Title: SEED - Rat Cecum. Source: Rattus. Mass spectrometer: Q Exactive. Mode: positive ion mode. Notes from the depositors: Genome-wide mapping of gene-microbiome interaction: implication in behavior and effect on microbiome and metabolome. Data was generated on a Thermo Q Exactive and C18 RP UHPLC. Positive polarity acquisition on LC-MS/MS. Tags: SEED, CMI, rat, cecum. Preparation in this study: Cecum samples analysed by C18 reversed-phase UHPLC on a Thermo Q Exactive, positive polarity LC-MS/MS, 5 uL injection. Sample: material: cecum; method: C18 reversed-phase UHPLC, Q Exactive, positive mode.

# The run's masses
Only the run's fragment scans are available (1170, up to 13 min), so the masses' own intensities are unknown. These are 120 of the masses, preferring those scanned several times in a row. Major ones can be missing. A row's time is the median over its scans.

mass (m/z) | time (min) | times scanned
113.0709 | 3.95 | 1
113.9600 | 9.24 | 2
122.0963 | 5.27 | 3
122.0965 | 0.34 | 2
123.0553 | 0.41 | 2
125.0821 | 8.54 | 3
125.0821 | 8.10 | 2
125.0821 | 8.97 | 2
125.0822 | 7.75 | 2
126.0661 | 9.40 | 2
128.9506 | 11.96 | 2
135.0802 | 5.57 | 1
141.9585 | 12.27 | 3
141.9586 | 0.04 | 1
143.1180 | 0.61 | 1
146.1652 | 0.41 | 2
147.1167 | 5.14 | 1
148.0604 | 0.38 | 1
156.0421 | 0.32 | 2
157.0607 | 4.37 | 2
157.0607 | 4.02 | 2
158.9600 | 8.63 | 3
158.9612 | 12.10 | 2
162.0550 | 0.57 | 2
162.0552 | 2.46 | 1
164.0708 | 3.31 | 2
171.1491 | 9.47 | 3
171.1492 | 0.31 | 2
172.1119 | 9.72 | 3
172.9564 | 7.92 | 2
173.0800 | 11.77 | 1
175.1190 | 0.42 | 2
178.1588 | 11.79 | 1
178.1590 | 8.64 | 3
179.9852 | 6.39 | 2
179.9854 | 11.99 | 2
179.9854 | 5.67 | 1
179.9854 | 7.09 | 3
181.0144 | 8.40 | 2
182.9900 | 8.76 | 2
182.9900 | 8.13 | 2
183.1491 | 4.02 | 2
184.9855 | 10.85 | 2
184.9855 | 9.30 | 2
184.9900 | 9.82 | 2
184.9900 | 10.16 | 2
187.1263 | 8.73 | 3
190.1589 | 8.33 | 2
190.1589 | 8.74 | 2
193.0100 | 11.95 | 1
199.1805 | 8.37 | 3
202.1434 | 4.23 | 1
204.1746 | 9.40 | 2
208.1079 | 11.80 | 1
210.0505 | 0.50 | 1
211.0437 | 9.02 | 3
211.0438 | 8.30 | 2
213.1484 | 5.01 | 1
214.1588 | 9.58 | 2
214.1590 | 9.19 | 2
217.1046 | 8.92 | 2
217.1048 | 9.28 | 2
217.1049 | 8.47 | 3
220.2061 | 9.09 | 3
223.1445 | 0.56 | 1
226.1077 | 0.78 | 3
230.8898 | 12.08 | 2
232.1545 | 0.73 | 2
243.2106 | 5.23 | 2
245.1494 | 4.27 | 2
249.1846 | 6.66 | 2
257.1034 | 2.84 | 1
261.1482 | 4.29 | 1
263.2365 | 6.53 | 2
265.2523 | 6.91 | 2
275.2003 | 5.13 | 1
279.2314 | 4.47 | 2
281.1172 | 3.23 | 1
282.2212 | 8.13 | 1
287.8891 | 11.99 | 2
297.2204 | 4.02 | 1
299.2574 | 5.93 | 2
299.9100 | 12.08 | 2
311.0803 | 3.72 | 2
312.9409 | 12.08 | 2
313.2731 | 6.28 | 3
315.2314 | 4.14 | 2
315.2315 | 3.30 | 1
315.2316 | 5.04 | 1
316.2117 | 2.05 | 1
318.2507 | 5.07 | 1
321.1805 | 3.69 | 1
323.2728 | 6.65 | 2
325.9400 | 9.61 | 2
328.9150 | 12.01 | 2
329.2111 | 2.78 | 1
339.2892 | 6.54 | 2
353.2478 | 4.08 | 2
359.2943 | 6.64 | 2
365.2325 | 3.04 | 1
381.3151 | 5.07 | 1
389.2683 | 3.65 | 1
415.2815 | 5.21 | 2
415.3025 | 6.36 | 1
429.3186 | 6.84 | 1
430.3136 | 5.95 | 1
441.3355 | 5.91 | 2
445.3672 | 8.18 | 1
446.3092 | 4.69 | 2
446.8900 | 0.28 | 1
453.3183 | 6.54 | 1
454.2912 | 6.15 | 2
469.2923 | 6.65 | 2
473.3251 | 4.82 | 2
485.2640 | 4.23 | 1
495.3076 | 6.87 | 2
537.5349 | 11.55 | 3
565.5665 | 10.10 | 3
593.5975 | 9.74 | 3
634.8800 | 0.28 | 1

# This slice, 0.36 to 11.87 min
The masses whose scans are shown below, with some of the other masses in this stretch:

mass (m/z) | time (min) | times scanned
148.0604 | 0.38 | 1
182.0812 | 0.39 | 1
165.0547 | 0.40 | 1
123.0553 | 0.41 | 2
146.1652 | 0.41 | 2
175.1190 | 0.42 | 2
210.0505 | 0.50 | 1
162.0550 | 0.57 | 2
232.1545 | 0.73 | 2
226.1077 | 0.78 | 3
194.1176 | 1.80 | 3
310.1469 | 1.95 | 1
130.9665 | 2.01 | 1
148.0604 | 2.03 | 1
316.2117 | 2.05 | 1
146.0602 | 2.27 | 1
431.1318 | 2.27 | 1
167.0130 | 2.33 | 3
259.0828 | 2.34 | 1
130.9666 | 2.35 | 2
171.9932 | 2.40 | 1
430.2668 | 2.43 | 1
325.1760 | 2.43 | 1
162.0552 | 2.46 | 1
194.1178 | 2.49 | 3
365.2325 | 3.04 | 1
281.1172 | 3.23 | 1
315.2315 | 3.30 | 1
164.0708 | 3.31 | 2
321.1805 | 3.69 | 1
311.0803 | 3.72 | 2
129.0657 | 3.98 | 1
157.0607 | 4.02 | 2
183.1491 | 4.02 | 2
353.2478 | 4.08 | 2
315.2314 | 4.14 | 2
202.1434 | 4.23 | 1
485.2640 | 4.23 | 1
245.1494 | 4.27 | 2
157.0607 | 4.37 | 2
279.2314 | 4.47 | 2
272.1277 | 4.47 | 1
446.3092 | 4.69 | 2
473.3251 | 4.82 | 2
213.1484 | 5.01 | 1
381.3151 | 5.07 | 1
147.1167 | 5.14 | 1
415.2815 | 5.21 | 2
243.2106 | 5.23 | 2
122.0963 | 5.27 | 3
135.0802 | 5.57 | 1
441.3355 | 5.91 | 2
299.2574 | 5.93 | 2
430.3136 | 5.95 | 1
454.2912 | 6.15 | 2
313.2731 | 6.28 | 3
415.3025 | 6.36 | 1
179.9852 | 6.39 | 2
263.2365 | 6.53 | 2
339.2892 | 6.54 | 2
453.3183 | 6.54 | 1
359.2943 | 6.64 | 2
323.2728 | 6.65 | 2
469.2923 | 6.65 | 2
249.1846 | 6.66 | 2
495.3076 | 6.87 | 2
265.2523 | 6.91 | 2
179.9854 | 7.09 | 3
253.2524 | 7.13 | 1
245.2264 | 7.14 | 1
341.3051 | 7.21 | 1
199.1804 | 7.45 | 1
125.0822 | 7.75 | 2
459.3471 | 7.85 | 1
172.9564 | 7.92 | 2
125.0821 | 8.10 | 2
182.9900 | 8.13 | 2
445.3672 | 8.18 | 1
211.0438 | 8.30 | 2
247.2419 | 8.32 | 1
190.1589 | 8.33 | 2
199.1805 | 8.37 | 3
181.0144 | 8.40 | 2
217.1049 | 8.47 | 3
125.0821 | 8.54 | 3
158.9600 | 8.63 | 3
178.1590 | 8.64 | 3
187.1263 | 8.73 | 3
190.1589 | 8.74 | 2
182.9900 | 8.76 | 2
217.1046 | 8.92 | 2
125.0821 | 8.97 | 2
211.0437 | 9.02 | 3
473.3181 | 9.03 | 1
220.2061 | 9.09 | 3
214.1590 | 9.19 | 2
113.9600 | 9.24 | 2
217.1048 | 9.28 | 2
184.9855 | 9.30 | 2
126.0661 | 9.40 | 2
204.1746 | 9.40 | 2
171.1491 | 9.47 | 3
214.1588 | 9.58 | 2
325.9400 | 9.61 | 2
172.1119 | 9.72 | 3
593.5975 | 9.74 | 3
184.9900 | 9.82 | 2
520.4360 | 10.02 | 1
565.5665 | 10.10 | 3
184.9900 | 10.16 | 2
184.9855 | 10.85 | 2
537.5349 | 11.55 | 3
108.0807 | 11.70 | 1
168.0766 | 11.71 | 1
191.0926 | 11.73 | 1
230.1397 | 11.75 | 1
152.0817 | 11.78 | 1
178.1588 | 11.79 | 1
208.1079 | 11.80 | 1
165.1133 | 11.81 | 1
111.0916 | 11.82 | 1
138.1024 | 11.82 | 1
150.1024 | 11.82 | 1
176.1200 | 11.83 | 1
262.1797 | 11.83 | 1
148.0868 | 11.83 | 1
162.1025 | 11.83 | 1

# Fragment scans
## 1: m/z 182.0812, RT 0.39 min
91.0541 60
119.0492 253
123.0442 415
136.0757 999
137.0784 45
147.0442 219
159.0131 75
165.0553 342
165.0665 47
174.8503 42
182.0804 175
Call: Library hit: Tyrosine; C9H11NO3; [M+H]+; NC(Cc1ccc(O)cc1)C(=O)O.
Peaks:
- 91.0541 C7H7+ loss of C2H5NO3
- 119.0492 C8H7O+ loss of CH5NO2
- 123.0442 C7H7O2+ loss of C2H5NO
- 136.0757 C8H10NO+ loss of CH2O2
- 147.0442 C9H7O2+ loss of H2O + NH3
- 165.0553 C9H9O3+ loss of NH3
- 182.0804 precursor

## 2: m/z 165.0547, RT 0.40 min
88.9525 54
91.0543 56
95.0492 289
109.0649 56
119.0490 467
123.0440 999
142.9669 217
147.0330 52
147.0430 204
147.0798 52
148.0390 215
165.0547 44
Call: Comes out with scan 1, and together they fit one molecule, C9H11NO3, as [M+H]+ there and [M+H-NH3]+ here. That would make the ion C9H9O3+.
Peaks:
- 91.0543 C7H7+ loss of C2H2O3
- 95.0492 C6H7O+ loss of C3H2O2
- 109.0649 C7H9O+ loss of C2O2
- 119.0490 C8H7O+ loss of CH2O2
- 123.0440 C7H7O2+ loss of C2H2O
- 165.0547 precursor

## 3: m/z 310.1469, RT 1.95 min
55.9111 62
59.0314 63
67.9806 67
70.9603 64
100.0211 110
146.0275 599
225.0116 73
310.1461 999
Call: Best ion formula, uncertain: C16H24NO3S+. A better scan would help confirm this. (p = 0.80).
Peaks:
- 100.0211 C4H6NS+
- 146.0275 C5H8NO2S+
- 310.1461 precursor
Structure candidates for C16H23NO3S [M+H]+, most likely first:
- CCC(C)(C)c1ccc(OCC2NC(C(=O)O)CS2)cc1: 24%
- Cc1ccc(C(C)(C)C)c(OCC2NC(C(=O)O)CS2)c1: 7%
- none of these: 69%

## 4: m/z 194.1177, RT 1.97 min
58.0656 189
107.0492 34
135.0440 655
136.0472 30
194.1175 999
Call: Tentatively (4-carboxyphenyl)methyl-trimethylazanium, C[N+](C)(C)Cc1ccc(C(=O)O)cc1 (C11H16NO2, [M]+). (p = 0.58).
Peaks:
- 58.0656 C3H8N+
- 107.0492 C7H7O+ loss of C4H9NO
- 135.0440 C8H7O2+ loss of C3H9N
- 194.1175 precursor
Structure candidates for C11H16NO2 [M]+, most likely first:
- (4-carboxyphenyl)methyl-trimethylazanium, C[N+](C)(C)Cc1ccc(C(=O)O)cc1: 58%
- (3-carboxyphenyl)methyl-trimethylazanium, C[N+](C)(C)Cc1cccc(C(=O)O)c1: 6%
- none of these: 36%

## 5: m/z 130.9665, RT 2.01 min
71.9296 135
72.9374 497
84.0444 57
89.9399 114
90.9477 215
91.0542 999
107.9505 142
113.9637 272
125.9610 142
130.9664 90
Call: Likely inorganic or metal-containing ion. (p = 0.80)

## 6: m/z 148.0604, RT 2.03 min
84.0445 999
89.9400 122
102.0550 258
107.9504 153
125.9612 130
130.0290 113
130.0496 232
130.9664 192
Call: [M+H]+ of C5H9NO4; a weak lead is glutamic acid, NC(CCC(=O)O)C(=O)O or something close to it. (p = 0.67).
Peaks:
- 84.0445 C4H6NO+ loss of CH2O2 + H2O
- 102.0550 C4H8NO2+ loss of CH2O2
- 130.0496 C5H8NO3+ loss of H2O
Structure candidates for C5H9NO4 [M+H]+, most likely first:
- glutamic acid, NC(CCC(=O)O)C(=O)O: 46%
- none of these: 54%

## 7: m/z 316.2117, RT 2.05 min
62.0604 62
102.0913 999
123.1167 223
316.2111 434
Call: Likely formula C16H29NO5 ([M+H]+, ion C16H30NO5+). (p = 0.72).
Peaks:
- 62.0604 C2H8NO+
- 102.0913 C5H12NO+
- 123.1167 C9H15+
- 316.2111 precursor
Structure candidates for C16H29NO5 [M+H]+, most likely first:
- COC(=O)CCC(=O)OCCN1C(C)(C)CC(O)CC1(C)C: 22%
- none of these: 78%

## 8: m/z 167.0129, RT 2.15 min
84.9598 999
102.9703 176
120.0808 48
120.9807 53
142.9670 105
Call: Probably not a sample metabolite as such: calcium adduct ion, CaC5H7N2O2+. (p = 0.86)

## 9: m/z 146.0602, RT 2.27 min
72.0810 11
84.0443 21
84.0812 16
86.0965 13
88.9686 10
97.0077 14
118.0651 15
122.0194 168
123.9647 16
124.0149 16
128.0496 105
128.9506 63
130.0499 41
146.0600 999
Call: Ion formula C9H8NO+; adduct and structure open.

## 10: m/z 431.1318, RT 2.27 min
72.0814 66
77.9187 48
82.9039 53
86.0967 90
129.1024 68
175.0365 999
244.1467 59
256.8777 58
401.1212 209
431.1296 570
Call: Neutral losses: CH2O to 401.1212. Low-mass fragments fit 129.1024 C6H13N2O+, 86.0967 C5H12N+, 72.0814 C4H10N+.

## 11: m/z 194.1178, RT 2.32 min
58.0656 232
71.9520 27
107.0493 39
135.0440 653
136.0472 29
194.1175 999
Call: Tentatively (4-carboxyphenyl)methyl-trimethylazanium, C[N+](C)(C)Cc1ccc(C(=O)O)cc1 (C11H16NO2, [M]+). (p = 0.58).
Peaks:
- 58.0656 C3H8N+
- 107.0493 C7H7O+ loss of C4H9NO
- 135.0440 C8H7O2+ loss of C3H9N
- 194.1175 precursor
Structure candidates for C11H16NO2 [M]+, most likely first:
- (4-carboxyphenyl)methyl-trimethylazanium, C[N+](C)(C)Cc1ccc(C(=O)O)cc1: 58%
- (3-carboxyphenyl)methyl-trimethylazanium, C[N+](C)(C)Cc1cccc(C(=O)O)c1: 6%
- none of these: 36%

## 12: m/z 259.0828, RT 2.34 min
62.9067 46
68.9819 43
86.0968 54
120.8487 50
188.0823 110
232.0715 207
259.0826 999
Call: Likely formula C12H10N4O3 ([M+H]+, ion C12H11N4O3+). A better scan would help confirm this. (p = 0.91).
Peaks:
- 188.0823 C10H10N3O+ loss of C2HNO2
- 232.0715 C11H10N3O3+ loss of HCN
- 259.0826 precursor
Structure candidates for C12H10N4O3 [M+H]+, most likely first:
- 8-methoxy-7-methyl-1H-benzo[g]pteridine-2,4-dione, COc1cc2nc3[nH]c(=O)[nH]c(=O)c3nc2cc1C: 9%
- 11-hydroxylumichrome, Cc1cc2nc3[nH]c(=O)[nH]c(=O)c3nc2cc1CO: 6%
- none of these: 85%

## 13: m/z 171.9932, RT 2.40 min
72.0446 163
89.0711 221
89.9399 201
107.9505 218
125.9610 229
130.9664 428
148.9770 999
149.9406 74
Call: Likely inorganic or metal-containing ion. (p = 0.80)

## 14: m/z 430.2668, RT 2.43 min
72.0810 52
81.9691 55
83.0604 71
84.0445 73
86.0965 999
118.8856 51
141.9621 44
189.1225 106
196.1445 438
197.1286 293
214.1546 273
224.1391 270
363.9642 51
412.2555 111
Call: Likely formula C19H35N5O6 ([M+H]+, ion C19H36N5O6+). (p = 0.89).
Peaks:
- 72.0810 C4H10N+
- 83.0604 C4H7N2+
- 84.0445 C4H6NO+
- 86.0965 C5H12N+
- 189.1225 C8H17N2O3+
- 196.1445 C10H18N3O+
- 197.1286 C10H17N2O2+
- 214.1546 C10H20N3O2+
- 224.1391 C11H18N3O2+
- 412.2555 C19H34N5O5+ loss of H2O
Structure candidates for C19H35N5O6 [M+H]+, most likely first:
- CC(C)CC(NC(=O)C(N)CCC(N)=O)C(=O)NC(CC(C)C)C(=O)NCC(=O)O: 17%
- none of these: 83%

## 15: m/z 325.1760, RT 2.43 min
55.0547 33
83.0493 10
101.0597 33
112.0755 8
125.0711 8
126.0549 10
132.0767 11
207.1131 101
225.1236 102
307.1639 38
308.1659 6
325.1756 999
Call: Best ion formula, uncertain: C16H25N2O5+. A better scan would help confirm this. (p = 0.78).
Peaks:
- 55.0547 C4H7+
- 83.0493 C5H7O+
- 101.0597 C5H9O2+
- 112.0755 C6H10NO+
- 125.0711 C6H9N2O+
- 126.0549 C6H8NO2+
- 207.1131 C11H15N2O2+
- 225.1236 C11H17N2O3+
- 325.1756 precursor

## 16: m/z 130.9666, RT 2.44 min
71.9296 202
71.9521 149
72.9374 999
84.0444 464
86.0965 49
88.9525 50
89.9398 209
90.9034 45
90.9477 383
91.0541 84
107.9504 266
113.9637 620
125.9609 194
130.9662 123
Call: Likely inorganic or metal-containing ion. (p = 0.80)

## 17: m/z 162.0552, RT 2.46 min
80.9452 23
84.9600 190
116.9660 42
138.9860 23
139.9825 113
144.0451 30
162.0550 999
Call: Probably not a sample metabolite as such: magnesium adduct ion, MgC3H12N3OS+. (p = 0.56)

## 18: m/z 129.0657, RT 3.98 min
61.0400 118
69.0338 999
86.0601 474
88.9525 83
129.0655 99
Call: Ion formula C5H9N2O2+; adduct and structure open. Possibly formed in the source. (p = 1.00).
Peaks:
- 69.0338 C4H5O+ loss of CH4N2O
- 86.0601 C4H8NO+ loss of HNCO
- 129.0655 precursor

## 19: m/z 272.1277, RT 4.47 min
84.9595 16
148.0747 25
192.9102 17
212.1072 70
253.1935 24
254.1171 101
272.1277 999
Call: Ion formula C16H18NO3+; adduct and structure open. (p = 0.99).
Peaks:
- 212.1072 C14H14NO+ loss of C2H4O2
- 254.1171 C16H16NO2+ loss of H2O
- 272.1277 precursor
Structure candidates for C16H17NO3 [M+H]+, most likely first:
- O=C(O)CCC1=C2c3ccccc3CCN2C(=O)CC1: 17%
- CN1CC23c4c5cccc4OC2C(=O)CCC3(O)C1C5: 6%
- Normorphine, Oc1ccc2c3c1OC1C(O)C=CC4C(C2)NCCC341: 4%
- none of these: 73%

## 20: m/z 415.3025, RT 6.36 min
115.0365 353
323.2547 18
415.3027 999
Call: Ion formula C21H44NaO6+; adduct and structure open. (p = 0.91).
Peaks:
- 115.0365 C3H8NaO3+
- 323.2547 C18H36NaO3+ loss of C3H8O3
- 415.3027 precursor

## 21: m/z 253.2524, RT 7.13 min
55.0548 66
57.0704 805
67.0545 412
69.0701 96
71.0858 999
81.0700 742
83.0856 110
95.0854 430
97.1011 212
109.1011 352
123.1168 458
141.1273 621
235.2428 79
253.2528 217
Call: Ion formula C17H33O+; adduct and structure open. (p = 1.00).
Peaks:
- 55.0548 C4H7+
- 57.0704 C4H9+
- 67.0545 C5H7+
- 69.0701 C5H9+
- 71.0858 C5H11+
- 81.0700 C6H9+
- 83.0856 C6H11+
- 95.0854 C7H11+
- 97.1011 C7H13+
- 109.1011 C8H13+
- 123.1168 C9H15+
- 141.1273 C9H17O+
- 235.2428 C17H31+ loss of H2O
- 253.2528 precursor

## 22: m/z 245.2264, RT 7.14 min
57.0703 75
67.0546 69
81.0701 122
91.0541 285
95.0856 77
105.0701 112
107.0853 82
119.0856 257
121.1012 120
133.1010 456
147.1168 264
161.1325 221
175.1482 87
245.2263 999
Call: Ion formula C18H29+; adduct and structure open. (p = 1.00).
Peaks:
- 57.0703 C4H9+
- 67.0546 C5H7+
- 81.0701 C6H9+
- 91.0541 C7H7+
- 95.0856 C7H11+
- 105.0701 C8H9+
- 107.0853 C8H11+
- 119.0856 C9H11+
- 121.1012 C9H13+
- 133.1010 C10H13+
- 147.1168 C11H15+ loss of C7H14
- 161.1325 C12H17+ loss of C6H12
- 175.1482 C13H19+ loss of C5H10
- 245.2263 precursor

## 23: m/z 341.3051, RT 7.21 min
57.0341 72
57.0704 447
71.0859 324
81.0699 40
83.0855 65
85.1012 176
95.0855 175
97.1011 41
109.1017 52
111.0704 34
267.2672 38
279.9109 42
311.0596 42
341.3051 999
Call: Ion formula C21H41O3+; adduct and structure open. (p = 1.00). Likely class: Glycerolipids.
Peaks:
- 57.0341 C3H5O+
- 57.0704 C4H9+
- 71.0859 C5H11+
- 81.0699 C6H9+
- 83.0855 C6H11+
- 85.1012 C6H13+
- 95.0855 C7H11+
- 97.1011 C7H13+
- 109.1017 C8H13+
- 267.2672 C18H35O+ loss of C3H6O2
- 341.3051 precursor

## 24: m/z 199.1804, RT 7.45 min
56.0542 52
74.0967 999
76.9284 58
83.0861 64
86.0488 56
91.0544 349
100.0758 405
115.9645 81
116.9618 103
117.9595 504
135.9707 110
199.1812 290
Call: Likely formula C11H22N2O ([M+H]+, ion C11H23N2O+). (p = 0.94). Likely class: Organic carbonic acids and derivatives.
Peaks:
- 74.0967 C4H12N+
- 83.0861 C6H11+
- 91.0544 C7H7+
- 100.0758 C5H10NO+ loss of C6H13N
- 199.1812 precursor
Structure candidates for C11H22N2O [M+H]+, most likely first:
- 3-cyclohexyl-1,1-diethylurea, CCN(CC)C(=O)NC1CCCCC1: 38%
- none of these: 62%

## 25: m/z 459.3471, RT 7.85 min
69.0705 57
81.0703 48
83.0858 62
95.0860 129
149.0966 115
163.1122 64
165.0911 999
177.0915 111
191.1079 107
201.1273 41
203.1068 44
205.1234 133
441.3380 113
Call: Ion formula C29H47O4+; adduct and structure open. (p = 1.00).
Peaks:
- 69.0705 C5H9+
- 81.0703 C6H9+
- 83.0858 C6H11+
- 95.0860 C7H11+
- 149.0966 C10H13O+
- 163.1122 C11H15O+
- 165.0911 C10H13O2+
- 177.0915 C11H13O2+
- 201.1273 C14H17O+
- 203.1068 C13H15O2+
- 441.3380 C29H45O3+ loss of H2O

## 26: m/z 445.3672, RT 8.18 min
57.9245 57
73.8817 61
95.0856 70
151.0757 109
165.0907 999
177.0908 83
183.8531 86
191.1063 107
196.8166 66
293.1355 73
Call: Ion formula C29H49O3+; adduct and structure open. (p = 0.96).
Peaks:
- 95.0856 C7H11+
- 151.0757 C9H11O2+
- 165.0907 C10H13O2+
- 177.0908 C11H13O2+
- 191.1063 C12H15O2+

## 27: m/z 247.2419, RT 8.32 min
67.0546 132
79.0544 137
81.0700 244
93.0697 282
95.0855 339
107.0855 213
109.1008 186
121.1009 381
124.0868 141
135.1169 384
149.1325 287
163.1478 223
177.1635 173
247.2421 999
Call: Ion formula C18H31+; adduct and structure open. (p = 1.00).
Peaks:
- 67.0546 C5H7+
- 79.0544 C6H7+
- 81.0700 C6H9+
- 93.0697 C7H9+
- 95.0855 C7H11+
- 107.0855 C8H11+
- 109.1008 C8H13+
- 121.1009 C9H13+
- 135.1169 C10H15+
- 149.1325 C11H17+ loss of C7H14
- 163.1478 C12H19+ loss of C6H12
- 177.1635 C13H21+ loss of C5H10
- 247.2421 precursor

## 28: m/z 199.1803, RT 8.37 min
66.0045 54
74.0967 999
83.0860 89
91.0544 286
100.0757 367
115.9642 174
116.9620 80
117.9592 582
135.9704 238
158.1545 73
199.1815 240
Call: Likely formula C11H22N2O ([M+H]+, ion C11H23N2O+). (p = 0.95).
Peaks:
- 74.0967 C4H12N+
- 83.0860 C6H11+
- 91.0544 C7H7+
- 100.0757 C5H10NO+ loss of C6H13N
- 158.1545 C9H20NO+ loss of C2H3N
- 199.1815 precursor
Structure candidates for C11H22N2O [M+H]+, most likely first:
- 3-cyclohexyl-1,1-diethylurea, CCN(CC)C(=O)NC1CCCCC1: 38%
- none of these: 62%

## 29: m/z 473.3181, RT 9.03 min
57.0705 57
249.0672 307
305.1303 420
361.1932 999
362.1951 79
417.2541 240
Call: Likely formula C29H45O3P ([M+H]+, ion C29H46O3P+). (p = 0.93).
Peaks:
- 57.0705 C4H9+
- 249.0672 C13H14O3P+
- 305.1303 C17H22O3P+
- 361.1932 C21H30O3P+
- 417.2541 C25H38O3P+ loss of C4H8
Structure candidates for C29H45O3P [M+H]+, most likely first:
- CC(C)(C)c1ccc(OP(C)(=O)Oc2ccc(C(C)(C)C)cc2C(C)(C)C)c(C(C)(C)C)c1: 25%
- bis(2,4-ditert-butylphenyl) methyl phosphite, COP(Oc1ccc(C(C)(C)C)cc1C(C)(C)C)Oc1ccc(C(C)(C)C)cc1C(C)(C)C: 14%
- Cc1cc(C(C)(C)C)c(OP(O)Oc2ccc(C(C)(C)C)cc2C(C)(C)C)c(C(C)(C)C)c1: 11%
- none of these: 50%

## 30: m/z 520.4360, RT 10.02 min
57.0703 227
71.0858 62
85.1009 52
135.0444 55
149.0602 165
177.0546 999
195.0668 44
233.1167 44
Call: Likely formula C32H54O4 ([M+NH4]+, ion C32H58NO4+). (p = 0.98).
Peaks:
- 57.0703 C4H9+
- 71.0858 C5H11+
- 85.1009 C6H13+
- 135.0444 C8H7O2+
- 149.0602 C9H9O2+
- 177.0546 C10H9O3+
- 233.1167 C14H17O3+

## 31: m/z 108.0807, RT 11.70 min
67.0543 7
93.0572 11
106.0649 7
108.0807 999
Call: Ion formula C7H10N+; adduct and structure open. (p = 1.00).
Peaks:
- 67.0543 C5H7+ loss of C2H3N
- 93.0572 C6H7N+•
- 108.0807 precursor

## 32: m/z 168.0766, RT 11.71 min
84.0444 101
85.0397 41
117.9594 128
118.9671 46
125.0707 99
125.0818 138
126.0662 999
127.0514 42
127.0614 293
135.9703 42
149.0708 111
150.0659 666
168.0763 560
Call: Likely formula C7H9N3O2 ([M+H]+, ion C7H10N3O2+). (p = 0.98).
Peaks:
- 84.0444 C4H6NO+ loss of C3H4N2O
- 85.0397 C3H5N2O+ loss of C4H5NO
- 125.0707 C6H9N2O+ loss of HNCO
- 126.0662 C5H8N3O+ loss of C2H2O
- 150.0659 C7H8N3O+ loss of H2O
- 168.0763 precursor
Structure candidates for C7H9N3O2 [M+H]+, most likely first:
- N-(6-methoxypyrimidin-4-yl)acetamide, COc1cc(NC(C)=O)ncn1: 9%
- N-(4-methyl-6-oxo-1H-pyrimidin-2-yl)acetamide, CC(=O)Nc1nc(C)cc(=O)[nH]1: 4%
- none of these: 87%

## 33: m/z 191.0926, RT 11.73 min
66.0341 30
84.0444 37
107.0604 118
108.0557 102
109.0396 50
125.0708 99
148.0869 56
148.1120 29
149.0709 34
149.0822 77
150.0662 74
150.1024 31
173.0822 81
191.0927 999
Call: Ion formula C9H11N4O+; adduct and structure open. (p = 1.00).
Peaks:
- 66.0341 C4H4N+
- 84.0444 C4H6NO+
- 107.0604 C6H7N2+ loss of C3H4N2O
- 108.0557 C5H6N3+ loss of C4H5NO
- 109.0396 C5H5N2O+ loss of C4H6N2
- 125.0708 C6H9N2O+ loss of C3H2N2
- 148.0869 C8H10N3+ loss of HNCO
- 149.0709 C8H9N2O+ loss of CH2N2
- 149.0822 C7H9N4+ loss of C2H2O
- 150.0662 C7H8N3O+ loss of C2H3N
- 173.0822 C9H9N4+ loss of H2O
- 191.0927 precursor

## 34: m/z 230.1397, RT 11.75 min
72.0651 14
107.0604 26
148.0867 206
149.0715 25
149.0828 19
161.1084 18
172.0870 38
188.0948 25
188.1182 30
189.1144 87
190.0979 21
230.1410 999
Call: Ion formula C12H16N5+; adduct and structure open. (p = 1.00).
Peaks:
- 107.0604 C6H7N2+
- 148.0867 C8H10N3+ loss of C4H6N2
- 149.0828 C7H9N4+ loss of C5H7N
- 172.0870 C10H10N3+ loss of C2H6N2
- 188.1182 C11H14N3+ loss of CH2N2
- 189.1144 C10H13N4+ loss of C2H3N
- 230.1410 precursor

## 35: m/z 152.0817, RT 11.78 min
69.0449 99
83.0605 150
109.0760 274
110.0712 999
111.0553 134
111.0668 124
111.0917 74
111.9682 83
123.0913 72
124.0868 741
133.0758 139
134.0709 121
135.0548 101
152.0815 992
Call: Ion formula C7H10N3O+; adduct and structure open. (p = 1.00).
Peaks:
- 69.0449 C3H5N2+ loss of C4H5NO
- 83.0605 C4H7N2+ loss of C3H3NO
- 109.0760 C6H9N2+ loss of HNCO
- 110.0712 C5H8N3+ loss of C2H2O
- 111.0553 C5H7N2O+ loss of C2H3N
- 124.0868 C6H10N3+ loss of CO
- 134.0709 C7H8N3+ loss of H2O
- 135.0548 C7H7N2O+ loss of NH3
- 152.0815 precursor

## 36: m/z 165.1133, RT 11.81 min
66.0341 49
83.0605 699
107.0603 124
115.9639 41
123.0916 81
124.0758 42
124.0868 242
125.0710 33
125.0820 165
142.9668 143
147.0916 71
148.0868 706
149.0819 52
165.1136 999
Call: Ion formula C8H13N4+; adduct and structure open. (p = 1.00).
Peaks:
- 66.0341 C4H4N+ loss of C4H9N3
- 83.0605 C4H7N2+ loss of C4H6N2
- 107.0603 C6H7N2+ loss of C2H6N2
- 123.0916 C7H11N2+ loss of CH2N2
- 124.0868 C6H10N3+ loss of C2H3N
- 125.0820 C5H9N4+ loss of C3H4
- 148.0868 C8H10N3+ loss of NH3
- 149.0819 C7H9N4+ loss of CH4
- 165.1136 precursor

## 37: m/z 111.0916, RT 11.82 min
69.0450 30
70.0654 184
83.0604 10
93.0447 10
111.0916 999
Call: Ion formula C6H11N2+; adduct and structure open. (p = 1.00).
Peaks:
- 69.0450 C3H5N2+ loss of C3H6
- 70.0654 C4H8N+ loss of C2H3N
- 83.0604 C4H7N2+ loss of C2H4
- 111.0916 precursor

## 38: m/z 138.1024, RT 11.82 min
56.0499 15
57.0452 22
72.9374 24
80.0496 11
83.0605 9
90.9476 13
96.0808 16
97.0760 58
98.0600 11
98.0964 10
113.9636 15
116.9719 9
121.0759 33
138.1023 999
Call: Ion formula C7H12N3+; adduct and structure open. (p = 1.00).
Peaks:
- 56.0499 C3H6N+ loss of C4H6N2
- 57.0452 C2H5N2+ loss of C5H7N
- 80.0496 C5H6N+ loss of C2H6N2
- 83.0605 C4H7N2+ loss of C3H5N
- 96.0808 C6H10N+ loss of CH2N2
- 97.0760 C5H9N2+ loss of C2H3N
- 98.0964 C6H12N+ loss of CN2
- 121.0759 C7H9N2+ loss of NH3
- 138.1023 precursor

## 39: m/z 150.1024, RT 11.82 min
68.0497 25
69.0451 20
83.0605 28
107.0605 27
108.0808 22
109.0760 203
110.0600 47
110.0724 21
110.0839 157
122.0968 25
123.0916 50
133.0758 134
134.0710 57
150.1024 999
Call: Ion formula C8H12N3+; adduct and structure open. (p = 1.00).
Peaks:
- 68.0497 C4H6N+ loss of C4H6N2
- 69.0451 C3H5N2+ loss of C5H7N
- 83.0605 C4H7N2+ loss of C4H5N
- 107.0605 C6H7N2+ loss of C2H5N
- 108.0808 C7H10N+ loss of CH2N2
- 109.0760 C6H9N2+ loss of C2H3N
- 123.0916 C7H11N2+ loss of HCN
- 133.0758 C8H9N2+ loss of NH3
- 134.0710 C7H8N3+ loss of CH4
- 150.1024 precursor

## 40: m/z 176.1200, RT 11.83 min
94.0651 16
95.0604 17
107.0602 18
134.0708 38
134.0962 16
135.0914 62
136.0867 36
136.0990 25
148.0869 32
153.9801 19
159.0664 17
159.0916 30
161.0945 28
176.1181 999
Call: Ion formula C10H14N3+; adduct and structure open. (p = 0.92).
Peaks:
- 94.0651 C6H8N+ loss of C4H6N2
- 95.0604 C5H7N2+ loss of C5H7N
- 107.0602 C6H7N2+ loss of C4H7N
- 134.0708 C7H8N3+ loss of C3H6
- 134.0962 C9H12N+ loss of CH2N2
- 135.0914 C8H11N2+ loss of C2H3N
- 136.0867 C7H10N3+ loss of C3H4
- 136.0990 C8H12N2+•
- 148.0869 C8H10N3+ loss of C2H4
- 159.0916 C10H11N2+ loss of NH3
- 161.0945 C9H11N3+•
- 176.1181 precursor

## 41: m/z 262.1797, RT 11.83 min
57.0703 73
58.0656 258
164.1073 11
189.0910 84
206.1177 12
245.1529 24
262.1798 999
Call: Ion formula C16H24NO2+; adduct and structure open. (p = 1.00).
Peaks:
- 57.0703 C4H9+
- 58.0656 C3H8N+
- 164.1073 C10H14NO+ loss of C6H10O
- 189.0910 C12H13O2+ loss of C4H11N
- 206.1177 C12H16NO2+ loss of C4H8
- 245.1529 C16H21O2+ loss of NH3
- 262.1798 precursor

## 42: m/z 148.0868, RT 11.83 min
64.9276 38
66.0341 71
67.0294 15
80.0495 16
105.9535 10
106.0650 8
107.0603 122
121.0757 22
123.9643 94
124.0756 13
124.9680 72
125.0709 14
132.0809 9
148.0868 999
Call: Ion formula C8H10N3+; adduct and structure open. (p = 1.00).
Peaks:
- 66.0341 C4H4N+ loss of C4H6N2
- 67.0294 C3H3N2+ loss of C5H7N
- 80.0495 C5H6N+ loss of C3H4N2
- 106.0650 C7H8N+ loss of CH2N2
- 107.0603 C6H7N2+ loss of C2H3N
- 121.0757 C7H9N2+ loss of HCN
- 148.0868 precursor

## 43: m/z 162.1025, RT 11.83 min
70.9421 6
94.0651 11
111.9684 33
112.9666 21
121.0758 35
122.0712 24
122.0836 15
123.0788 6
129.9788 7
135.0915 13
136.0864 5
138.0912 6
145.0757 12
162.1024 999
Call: Ion formula C9H12N3+; adduct and structure open. (p = 0.96).
Peaks:
- 94.0651 C6H8N+ loss of C3H4N2
- 121.0758 C7H9N2+ loss of C2H3N
- 122.0712 C6H8N3+ loss of C3H4
- 122.0836 C7H10N2+•
- 123.0788 C6H9N3+•
- 135.0915 C8H11N2+ loss of HCN
- 136.0864 C7H10N3+ loss of C2H2
- 145.0757 C9H9N2+ loss of NH3
- 162.1024 precursor

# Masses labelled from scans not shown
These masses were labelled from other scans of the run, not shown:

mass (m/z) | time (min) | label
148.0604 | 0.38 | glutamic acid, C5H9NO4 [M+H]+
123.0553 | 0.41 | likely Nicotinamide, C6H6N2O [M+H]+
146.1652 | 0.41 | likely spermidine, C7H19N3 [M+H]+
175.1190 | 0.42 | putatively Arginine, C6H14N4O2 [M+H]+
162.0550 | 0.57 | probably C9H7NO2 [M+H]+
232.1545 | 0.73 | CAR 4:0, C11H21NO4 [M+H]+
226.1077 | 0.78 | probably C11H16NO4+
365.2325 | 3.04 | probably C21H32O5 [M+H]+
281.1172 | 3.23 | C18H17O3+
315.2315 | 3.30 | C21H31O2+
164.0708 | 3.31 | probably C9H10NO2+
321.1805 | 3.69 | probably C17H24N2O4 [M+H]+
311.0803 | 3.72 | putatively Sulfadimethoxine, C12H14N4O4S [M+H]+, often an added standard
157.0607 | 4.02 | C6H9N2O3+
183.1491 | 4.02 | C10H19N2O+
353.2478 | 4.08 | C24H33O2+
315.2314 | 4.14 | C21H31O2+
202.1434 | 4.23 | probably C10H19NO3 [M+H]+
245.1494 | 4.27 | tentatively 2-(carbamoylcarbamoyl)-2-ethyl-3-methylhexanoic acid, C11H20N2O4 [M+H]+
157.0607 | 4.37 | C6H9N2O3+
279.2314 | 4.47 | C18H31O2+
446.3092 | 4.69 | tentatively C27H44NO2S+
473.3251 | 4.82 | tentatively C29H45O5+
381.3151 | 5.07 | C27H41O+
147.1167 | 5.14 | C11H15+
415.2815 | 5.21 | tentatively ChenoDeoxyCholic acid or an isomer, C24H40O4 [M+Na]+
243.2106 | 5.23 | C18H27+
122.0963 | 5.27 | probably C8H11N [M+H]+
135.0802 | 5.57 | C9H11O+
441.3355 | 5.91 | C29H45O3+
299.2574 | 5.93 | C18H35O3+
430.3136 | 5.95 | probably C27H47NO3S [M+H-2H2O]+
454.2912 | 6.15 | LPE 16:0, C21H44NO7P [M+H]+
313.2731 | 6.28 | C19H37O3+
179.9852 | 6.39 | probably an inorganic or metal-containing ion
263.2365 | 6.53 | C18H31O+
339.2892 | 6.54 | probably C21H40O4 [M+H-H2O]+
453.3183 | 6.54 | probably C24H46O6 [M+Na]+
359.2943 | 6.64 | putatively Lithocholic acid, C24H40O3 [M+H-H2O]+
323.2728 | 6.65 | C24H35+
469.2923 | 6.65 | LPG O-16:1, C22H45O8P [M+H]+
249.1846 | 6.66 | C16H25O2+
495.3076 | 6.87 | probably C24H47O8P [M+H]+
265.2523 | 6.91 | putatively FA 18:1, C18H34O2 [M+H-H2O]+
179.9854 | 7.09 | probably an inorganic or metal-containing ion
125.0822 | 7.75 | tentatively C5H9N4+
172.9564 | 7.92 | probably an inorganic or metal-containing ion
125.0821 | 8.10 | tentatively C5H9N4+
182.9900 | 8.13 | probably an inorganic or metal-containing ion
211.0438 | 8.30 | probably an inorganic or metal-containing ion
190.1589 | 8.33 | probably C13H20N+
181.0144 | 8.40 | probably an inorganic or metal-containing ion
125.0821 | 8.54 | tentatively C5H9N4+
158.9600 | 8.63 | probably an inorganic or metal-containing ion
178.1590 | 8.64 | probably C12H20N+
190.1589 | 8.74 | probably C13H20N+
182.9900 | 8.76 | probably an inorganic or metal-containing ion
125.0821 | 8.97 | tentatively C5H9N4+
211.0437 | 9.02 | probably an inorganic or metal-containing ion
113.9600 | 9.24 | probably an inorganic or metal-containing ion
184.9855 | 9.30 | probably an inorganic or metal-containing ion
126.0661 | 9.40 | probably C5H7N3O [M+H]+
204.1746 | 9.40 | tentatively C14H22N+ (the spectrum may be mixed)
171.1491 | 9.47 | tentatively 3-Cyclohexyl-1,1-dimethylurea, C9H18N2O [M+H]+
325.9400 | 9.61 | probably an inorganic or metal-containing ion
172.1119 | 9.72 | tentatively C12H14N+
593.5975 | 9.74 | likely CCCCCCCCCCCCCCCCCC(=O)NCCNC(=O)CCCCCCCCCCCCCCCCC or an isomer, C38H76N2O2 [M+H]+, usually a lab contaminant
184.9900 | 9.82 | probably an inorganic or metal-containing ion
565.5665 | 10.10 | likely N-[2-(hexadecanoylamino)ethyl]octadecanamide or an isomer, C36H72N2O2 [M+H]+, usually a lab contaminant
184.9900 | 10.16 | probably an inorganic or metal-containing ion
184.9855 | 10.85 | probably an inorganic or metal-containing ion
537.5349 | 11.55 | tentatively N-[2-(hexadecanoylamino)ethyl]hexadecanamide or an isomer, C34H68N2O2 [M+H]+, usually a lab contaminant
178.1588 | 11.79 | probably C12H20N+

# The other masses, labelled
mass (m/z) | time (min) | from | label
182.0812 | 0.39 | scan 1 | putatively Tyrosine, C9H11NO3 [M+H]+
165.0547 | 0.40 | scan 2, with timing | probably [M+H-NH3]+ of the molecule that gives 182.0812 (putatively Tyrosine)
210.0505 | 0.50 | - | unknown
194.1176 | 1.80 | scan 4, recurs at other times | tentatively (4-carboxyphenyl)methyl-trimethylazanium, C11H16NO2 [M]+, usually a lab contaminant (perhaps background, or a peak's tail)
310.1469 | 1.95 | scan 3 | tentatively C16H24NO3S+
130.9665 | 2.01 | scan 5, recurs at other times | probably an inorganic or metal-containing ion (perhaps background, or a peak's tail)
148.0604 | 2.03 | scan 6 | tentatively glutamic acid or an isomer, C5H9NO4 [M+H]+
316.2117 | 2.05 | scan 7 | probably C16H29NO5 [M+H]+
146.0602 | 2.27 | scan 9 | probably C9H8NO+
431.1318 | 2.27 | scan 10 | unknown
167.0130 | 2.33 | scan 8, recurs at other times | probably a calcium adduct ion (perhaps background, or a peak's tail)
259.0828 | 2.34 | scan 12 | probably C12H10N4O3 [M+H]+
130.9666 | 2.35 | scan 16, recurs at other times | probably an inorganic or metal-containing ion (perhaps background, or a peak's tail)
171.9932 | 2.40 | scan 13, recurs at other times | probably an inorganic or metal-containing ion (perhaps background, or a peak's tail)
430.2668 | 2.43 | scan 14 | probably C19H35N5O6 [M+H]+
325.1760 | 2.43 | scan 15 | tentatively C16H25N2O5+
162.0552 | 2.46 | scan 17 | probably a magnesium adduct ion
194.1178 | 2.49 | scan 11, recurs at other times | tentatively (4-carboxyphenyl)methyl-trimethylazanium, C11H16NO2 [M]+, usually a lab contaminant (perhaps background, or a peak's tail)
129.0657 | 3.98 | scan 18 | C5H9N2O2+
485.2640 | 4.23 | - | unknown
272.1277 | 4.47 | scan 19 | C16H18NO3+
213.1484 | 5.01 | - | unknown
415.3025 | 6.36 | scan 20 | C21H44NaO6+
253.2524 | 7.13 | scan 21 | C17H33O+
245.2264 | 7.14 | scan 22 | C18H29+
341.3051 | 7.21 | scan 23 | C21H41O3+
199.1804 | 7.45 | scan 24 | probably C11H22N2O [M+H]+
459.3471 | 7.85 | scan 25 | C29H47O4+
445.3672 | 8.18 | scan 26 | C29H49O3+
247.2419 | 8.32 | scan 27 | C18H31+
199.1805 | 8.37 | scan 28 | probably C11H22N2O [M+H]+
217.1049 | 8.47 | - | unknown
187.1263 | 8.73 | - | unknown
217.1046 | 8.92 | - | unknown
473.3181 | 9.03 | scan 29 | probably C29H45O3P [M+H]+
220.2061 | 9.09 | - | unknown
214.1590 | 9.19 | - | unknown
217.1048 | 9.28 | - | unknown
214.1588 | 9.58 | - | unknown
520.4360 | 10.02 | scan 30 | probably C32H54O4 [M+NH4]+
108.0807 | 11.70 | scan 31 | C7H10N+
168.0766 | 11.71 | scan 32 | probably C7H9N3O2 [M+H]+
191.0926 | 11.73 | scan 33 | C9H11N4O+
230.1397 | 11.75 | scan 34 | C12H16N5+
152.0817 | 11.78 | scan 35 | C7H10N3O+
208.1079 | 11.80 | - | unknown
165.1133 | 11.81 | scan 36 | C8H13N4+
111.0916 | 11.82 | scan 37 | C6H11N2+
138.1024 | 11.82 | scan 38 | C7H12N3+
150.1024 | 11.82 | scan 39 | C8H12N3+
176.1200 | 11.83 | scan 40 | C10H14N3+
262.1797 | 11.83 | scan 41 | C16H24NO2+
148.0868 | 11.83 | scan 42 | C8H10N3+
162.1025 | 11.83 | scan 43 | C9H12N3+

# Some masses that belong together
- At 0.39 min, 2 masses probably come from one molecule, putatively Tyrosine (C9H11NO3): 182.0812 [M+H]+ and 165.0547 [M+H-NH3]+.